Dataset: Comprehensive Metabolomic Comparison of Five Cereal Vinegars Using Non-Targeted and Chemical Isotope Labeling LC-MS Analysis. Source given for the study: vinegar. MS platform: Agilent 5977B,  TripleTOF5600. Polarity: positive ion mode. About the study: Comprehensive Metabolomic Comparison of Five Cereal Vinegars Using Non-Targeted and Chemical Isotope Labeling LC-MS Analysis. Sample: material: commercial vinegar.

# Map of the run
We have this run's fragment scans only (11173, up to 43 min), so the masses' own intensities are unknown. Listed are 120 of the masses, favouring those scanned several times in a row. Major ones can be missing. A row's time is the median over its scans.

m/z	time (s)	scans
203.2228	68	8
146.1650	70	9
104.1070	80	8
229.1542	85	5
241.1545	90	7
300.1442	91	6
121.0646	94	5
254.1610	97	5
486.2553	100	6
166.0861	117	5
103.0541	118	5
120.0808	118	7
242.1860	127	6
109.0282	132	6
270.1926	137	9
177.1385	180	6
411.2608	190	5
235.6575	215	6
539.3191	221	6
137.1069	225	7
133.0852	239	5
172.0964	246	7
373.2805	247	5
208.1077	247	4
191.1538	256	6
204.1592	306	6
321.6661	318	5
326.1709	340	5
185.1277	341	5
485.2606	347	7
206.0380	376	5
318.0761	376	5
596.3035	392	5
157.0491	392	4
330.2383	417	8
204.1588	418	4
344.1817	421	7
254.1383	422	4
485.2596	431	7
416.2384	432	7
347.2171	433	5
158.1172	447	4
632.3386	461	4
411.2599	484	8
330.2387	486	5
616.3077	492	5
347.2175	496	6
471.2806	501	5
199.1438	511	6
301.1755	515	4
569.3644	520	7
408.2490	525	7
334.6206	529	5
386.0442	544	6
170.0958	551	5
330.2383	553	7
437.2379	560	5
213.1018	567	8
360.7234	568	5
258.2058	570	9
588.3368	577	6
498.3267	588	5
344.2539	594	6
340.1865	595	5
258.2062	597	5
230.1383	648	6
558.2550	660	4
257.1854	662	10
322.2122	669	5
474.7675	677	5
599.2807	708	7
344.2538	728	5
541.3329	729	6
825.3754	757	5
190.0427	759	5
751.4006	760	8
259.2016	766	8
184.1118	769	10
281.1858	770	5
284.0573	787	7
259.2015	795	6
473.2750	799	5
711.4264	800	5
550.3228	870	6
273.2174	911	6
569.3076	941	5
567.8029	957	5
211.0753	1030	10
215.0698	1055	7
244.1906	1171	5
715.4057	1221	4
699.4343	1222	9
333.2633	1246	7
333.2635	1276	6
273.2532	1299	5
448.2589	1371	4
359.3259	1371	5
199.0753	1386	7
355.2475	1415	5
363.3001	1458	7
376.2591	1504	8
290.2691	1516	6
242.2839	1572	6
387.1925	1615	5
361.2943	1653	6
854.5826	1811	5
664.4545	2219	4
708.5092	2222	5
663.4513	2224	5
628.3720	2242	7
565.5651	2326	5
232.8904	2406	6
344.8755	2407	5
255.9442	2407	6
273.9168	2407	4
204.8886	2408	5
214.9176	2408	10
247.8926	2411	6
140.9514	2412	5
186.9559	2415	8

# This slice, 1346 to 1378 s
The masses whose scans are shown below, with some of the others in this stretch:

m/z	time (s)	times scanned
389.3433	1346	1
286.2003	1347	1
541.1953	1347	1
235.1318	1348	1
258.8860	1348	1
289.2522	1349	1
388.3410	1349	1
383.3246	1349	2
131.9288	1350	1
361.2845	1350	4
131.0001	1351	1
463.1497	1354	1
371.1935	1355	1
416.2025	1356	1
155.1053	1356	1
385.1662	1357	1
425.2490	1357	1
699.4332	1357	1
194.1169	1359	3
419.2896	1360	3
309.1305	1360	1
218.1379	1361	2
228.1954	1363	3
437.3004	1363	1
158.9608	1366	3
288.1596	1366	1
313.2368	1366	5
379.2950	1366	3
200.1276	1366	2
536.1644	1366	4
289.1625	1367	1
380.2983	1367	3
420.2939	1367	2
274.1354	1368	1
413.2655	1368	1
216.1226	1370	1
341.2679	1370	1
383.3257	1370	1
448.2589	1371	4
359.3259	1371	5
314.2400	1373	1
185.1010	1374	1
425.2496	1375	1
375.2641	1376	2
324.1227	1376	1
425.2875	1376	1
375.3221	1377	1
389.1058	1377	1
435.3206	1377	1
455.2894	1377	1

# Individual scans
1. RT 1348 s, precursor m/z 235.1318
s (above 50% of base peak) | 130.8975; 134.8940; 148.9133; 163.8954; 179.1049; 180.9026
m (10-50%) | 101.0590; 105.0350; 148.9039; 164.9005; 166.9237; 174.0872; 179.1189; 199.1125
Precursor loses 2 H2O to 199.1125. Tentative composition C12H20NaO3+. This spectrum alone may not be enough to confirm it. Much of the strong signal is not assigned to this ion.

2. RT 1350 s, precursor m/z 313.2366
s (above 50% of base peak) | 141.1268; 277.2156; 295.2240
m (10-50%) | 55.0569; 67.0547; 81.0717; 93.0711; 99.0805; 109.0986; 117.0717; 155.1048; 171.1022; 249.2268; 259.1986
The ion is C18H33O4+. Likely class: Fatty Acyls.

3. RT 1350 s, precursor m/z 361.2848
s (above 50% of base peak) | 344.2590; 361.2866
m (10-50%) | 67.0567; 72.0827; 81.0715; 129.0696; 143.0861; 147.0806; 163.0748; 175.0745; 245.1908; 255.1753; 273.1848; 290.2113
The ion is C22H37N2O2+.

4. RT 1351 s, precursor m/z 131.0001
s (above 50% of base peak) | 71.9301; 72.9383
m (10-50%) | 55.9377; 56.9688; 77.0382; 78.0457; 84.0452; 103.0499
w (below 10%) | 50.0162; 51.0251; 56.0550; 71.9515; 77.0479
Likely inorganic or metal-containing ion.

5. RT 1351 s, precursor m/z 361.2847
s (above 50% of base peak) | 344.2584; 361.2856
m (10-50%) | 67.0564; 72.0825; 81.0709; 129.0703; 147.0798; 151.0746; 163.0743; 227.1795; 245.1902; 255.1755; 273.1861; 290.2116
The ion is C22H37N2O2+.

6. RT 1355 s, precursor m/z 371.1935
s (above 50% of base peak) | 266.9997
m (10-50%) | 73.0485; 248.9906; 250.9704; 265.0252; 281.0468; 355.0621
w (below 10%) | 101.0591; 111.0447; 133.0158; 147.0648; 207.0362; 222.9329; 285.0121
Likely siloxane background ion.

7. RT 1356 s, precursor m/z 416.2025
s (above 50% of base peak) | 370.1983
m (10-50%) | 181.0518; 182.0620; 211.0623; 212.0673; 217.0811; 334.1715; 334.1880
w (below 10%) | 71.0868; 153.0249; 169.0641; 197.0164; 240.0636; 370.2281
Precursor loses CH2O2 to 370.1983. Low-mass fragments fit 71.0868 C5H11+.

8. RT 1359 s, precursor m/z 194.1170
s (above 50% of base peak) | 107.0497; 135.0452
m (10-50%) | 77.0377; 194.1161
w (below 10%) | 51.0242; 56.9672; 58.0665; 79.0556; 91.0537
The ion is C11H16NO2+.

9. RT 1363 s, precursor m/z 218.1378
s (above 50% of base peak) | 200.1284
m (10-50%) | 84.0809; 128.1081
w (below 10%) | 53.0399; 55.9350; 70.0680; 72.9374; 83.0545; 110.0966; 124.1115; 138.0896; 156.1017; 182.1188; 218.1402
The ion is C10H20NO4+.

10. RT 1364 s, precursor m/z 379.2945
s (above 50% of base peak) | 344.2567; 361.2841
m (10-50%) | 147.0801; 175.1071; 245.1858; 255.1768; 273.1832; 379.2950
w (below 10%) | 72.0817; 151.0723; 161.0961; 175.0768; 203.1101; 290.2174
Likely formula C22H38N2O3 ([M+H]+, ion C22H39N2O3+).

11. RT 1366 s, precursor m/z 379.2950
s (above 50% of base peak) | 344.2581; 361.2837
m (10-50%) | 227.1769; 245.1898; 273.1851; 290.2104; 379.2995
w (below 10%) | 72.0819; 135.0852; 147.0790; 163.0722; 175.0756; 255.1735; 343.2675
Likely formula C22H38N2O3 ([M+H]+, ion C22H39N2O3+).

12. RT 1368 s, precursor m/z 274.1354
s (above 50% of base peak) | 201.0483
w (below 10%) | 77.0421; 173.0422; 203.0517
Tentative formulas, best first: C15H20N3S+, score 0.20.

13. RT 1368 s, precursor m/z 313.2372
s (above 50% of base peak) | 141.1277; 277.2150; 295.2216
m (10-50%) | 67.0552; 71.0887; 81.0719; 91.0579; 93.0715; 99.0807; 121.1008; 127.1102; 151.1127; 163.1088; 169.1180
Low-mass fragments fit 151.1127 C10H15O+, 121.1008 C9H13+, 67.0552 C5H7+.

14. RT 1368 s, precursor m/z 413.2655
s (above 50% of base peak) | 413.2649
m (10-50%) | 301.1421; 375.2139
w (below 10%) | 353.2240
Likely formula C24H38O4 ([M+Na]+, ion C24H38NaO4+).
Chance of each structure for C24H38O4 [M+Na]+:
- 0.16 Dioctyl Phthalate, CCCCCCCCOC(=O)c1ccccc1C(=O)OCCCCCCCC
- 0.13 Diisooctyl phthalate, CC(C)CCCCCOC(=O)c1ccccc1C(=O)OCCCCCC(C)C
- 0.05 CCCCCCC(C)OC(=O)c1ccccc1C(=O)OC(C)CCCCCC
- 0.66 other

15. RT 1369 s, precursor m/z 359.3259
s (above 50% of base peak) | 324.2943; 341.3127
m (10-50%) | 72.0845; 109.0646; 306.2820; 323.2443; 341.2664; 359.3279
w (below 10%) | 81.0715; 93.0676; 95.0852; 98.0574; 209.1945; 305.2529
The ion is C20H43N2O3+. This scan alone may not settle the call. Much of the strong signal is not assigned to this ion.

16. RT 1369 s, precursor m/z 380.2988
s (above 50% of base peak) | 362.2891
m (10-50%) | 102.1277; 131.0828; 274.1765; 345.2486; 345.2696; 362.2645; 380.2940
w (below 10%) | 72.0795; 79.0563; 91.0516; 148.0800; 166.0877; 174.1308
Precursor loses H2O to 362.2891. The ion is C22H39N2O3+. What was isolated is the M+1 isotope of that ion.

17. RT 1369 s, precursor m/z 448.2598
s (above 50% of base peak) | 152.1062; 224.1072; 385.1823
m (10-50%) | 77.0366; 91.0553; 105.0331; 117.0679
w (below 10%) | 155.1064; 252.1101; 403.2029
Tentative composition C27H34N3O3+.

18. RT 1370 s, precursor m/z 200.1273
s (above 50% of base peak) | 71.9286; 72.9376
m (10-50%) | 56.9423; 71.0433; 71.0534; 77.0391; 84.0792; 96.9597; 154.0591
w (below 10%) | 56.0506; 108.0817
Low-mass fragments fit 108.0817 C7H10N+, 56.0506 C3H6N+.

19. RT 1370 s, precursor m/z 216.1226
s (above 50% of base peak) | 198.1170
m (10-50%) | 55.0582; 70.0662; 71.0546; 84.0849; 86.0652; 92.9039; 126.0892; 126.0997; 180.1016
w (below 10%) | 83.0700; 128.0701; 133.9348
Precursor loses 2 H2O to 180.1016, C6H10O4 to 70.0662. Low-mass fragments fit 70.0662 C4H8N+.

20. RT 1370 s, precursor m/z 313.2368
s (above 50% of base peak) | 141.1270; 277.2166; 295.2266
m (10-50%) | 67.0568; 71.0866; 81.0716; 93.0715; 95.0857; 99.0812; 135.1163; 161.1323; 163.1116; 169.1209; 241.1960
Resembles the [M+H-H2O]+ spectrum of FA 18:2;O3 (m/z 311.2217); the precursor differs by +H2. That gives C18H33O4+. The link is tentative.

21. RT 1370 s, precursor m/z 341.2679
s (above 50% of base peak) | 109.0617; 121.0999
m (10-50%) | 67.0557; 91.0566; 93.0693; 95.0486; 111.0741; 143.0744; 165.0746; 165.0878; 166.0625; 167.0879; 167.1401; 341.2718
Tentative composition C20H37O4+. Much of the strong signal is not assigned to this ion.

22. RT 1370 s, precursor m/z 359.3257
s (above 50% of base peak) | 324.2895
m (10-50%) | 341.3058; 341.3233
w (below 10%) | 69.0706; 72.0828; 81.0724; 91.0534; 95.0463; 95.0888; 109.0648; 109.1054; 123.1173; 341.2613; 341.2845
Precursor loses H2O + NH3 to 324.2895. Likely formula C20H42N2O3 ([M+H]+, ion C20H43N2O3+). This scan alone may not settle the call.
Chance of each structure for C20H42N2O3 [M+H]+:
- 0.06 NCCCCNC(=O)CCCCCCCCC(O)CCCCCCO (in silico)
- 0.05 NCCCCNC(=O)CCCCCCCC(O)CCCCCCCO (in silico)
- 0.89 other

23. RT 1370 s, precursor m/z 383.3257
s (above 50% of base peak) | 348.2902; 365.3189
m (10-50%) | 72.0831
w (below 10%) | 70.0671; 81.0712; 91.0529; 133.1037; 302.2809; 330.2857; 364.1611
Likely formula C22H42N2O3 ([M+H]+, ion C22H43N2O3+).

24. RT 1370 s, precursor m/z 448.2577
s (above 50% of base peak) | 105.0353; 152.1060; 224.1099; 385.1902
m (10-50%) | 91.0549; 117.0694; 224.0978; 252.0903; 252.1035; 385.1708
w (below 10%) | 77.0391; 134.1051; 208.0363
Tentative composition C27H34N3O3+.

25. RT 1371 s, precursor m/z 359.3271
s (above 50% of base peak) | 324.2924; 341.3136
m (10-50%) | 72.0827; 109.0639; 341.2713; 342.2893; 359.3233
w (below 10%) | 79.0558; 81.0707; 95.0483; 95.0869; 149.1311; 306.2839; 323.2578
Precursor loses H2O + NH3 to 324.2924. The ion is C20H43N2O3+. This scan alone may not settle the call.

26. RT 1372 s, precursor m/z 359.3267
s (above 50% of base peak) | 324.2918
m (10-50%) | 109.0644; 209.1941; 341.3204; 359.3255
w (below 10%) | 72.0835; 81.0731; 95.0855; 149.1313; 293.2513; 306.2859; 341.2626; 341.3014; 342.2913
Precursor loses H2O + NH3 to 324.2918. Likely formula C20H42N2O3 ([M+H]+, ion C20H43N2O3+). This scan alone may not settle the call.
Chance of each structure for C20H42N2O3 [M+H]+:
- 0.06 NCCCCNC(=O)CCCCCCCCC(O)CCCCCCO (in silico)
- 0.05 NCCCCNC(=O)CCCCCCCC(O)CCCCCCCO (in silico)
- 0.89 other

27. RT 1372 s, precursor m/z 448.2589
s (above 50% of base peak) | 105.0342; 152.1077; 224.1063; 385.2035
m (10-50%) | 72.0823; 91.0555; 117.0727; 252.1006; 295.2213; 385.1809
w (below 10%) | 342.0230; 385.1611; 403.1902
Tentative composition C27H34N3O3+.

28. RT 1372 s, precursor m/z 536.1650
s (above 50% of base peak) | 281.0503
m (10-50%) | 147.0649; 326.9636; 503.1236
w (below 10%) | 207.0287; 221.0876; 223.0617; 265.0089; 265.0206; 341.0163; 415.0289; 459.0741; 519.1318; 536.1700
Likely siloxane background ion.

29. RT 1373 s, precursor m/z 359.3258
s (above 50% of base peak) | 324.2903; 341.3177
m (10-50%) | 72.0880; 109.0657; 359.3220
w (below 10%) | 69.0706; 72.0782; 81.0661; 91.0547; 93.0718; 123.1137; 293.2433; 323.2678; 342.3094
Likely formula C20H42N2O3 ([M+H]+, ion C20H43N2O3+).
Chance of each structure for C20H42N2O3 [M+H]+:
- 0.07 NCCCCNC(=O)CCCCCCCCC(O)CCCCCCO (in silico)
- 0.06 NCCCCNC(=O)CCCCCCCC(O)CCCCCCCO (in silico)
- 0.87 other

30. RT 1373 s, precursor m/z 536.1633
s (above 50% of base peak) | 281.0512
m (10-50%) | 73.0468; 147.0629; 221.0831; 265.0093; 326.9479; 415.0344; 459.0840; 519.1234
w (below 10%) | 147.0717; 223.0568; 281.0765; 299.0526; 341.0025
Likely siloxane background ion. This scan alone may not settle the call.

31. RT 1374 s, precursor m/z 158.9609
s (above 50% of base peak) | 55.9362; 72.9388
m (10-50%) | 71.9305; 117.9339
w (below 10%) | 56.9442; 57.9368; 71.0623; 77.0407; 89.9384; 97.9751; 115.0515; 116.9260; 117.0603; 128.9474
Likely inorganic or metal-containing ion.

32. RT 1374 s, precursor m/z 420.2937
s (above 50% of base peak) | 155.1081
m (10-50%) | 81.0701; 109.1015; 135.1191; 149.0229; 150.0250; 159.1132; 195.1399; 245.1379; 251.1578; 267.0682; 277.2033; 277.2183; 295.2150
Low-mass fragments fit 109.1015 C8H13+, 81.0701 C6H9+.

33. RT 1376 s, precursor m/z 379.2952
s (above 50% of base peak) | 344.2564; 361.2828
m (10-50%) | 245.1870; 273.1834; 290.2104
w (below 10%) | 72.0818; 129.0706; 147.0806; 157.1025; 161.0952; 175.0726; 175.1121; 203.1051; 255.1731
Likely formula C22H38N2O3 ([M+H]+, ion C22H39N2O3+).

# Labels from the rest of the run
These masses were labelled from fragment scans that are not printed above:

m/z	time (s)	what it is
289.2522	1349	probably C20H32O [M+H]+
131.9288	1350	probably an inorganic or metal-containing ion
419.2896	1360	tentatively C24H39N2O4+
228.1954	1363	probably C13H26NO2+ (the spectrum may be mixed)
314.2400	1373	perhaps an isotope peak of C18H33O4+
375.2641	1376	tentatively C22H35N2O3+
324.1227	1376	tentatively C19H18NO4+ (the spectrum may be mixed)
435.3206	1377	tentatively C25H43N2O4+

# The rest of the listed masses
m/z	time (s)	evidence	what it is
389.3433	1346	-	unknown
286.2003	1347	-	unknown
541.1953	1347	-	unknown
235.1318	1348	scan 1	tentatively C12H20NaO3+ (the spectrum may be mixed)
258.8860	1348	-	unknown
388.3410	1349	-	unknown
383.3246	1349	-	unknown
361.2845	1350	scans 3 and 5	C22H37N2O2+
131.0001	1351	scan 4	probably an inorganic or metal-containing ion
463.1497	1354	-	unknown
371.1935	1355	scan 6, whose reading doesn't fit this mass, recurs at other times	unknown (perhaps background, or a peak's tail)
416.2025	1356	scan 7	unknown
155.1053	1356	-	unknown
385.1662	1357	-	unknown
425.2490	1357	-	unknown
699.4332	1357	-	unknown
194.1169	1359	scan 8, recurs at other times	C11H16NO2+ (perhaps background, or a peak's tail)
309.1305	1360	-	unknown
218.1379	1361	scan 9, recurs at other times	C10H20NO4+ (perhaps background, or a peak's tail)
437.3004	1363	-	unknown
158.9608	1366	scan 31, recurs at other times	probably an inorganic or metal-containing ion (perhaps background, or a peak's tail)
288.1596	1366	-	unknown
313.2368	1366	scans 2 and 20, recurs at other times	C18H33O4+ (perhaps background, or a peak's tail)
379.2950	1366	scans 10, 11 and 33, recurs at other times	probably C22H38N2O3 [M+H]+ (perhaps background, or a peak's tail)
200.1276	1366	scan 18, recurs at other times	unknown (perhaps background, or a peak's tail)
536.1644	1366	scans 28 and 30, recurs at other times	probably a siloxane background ion (perhaps background, or a peak's tail)
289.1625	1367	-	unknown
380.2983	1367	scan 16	perhaps an isotope peak of C22H39N2O3+
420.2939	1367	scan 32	unknown
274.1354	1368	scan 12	unknown
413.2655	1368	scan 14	probably C24H38O4 [M+Na]+
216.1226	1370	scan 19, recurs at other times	unknown (perhaps background, or a peak's tail)
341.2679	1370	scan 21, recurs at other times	tentatively C20H37O4+ (the spectrum may be mixed) (perhaps background, or a peak's tail)
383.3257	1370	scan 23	probably C22H42N2O3 [M+H]+
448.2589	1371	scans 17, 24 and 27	tentatively C27H34N3O3+
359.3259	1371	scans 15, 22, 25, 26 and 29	probably C20H42N2O3 [M+H]+
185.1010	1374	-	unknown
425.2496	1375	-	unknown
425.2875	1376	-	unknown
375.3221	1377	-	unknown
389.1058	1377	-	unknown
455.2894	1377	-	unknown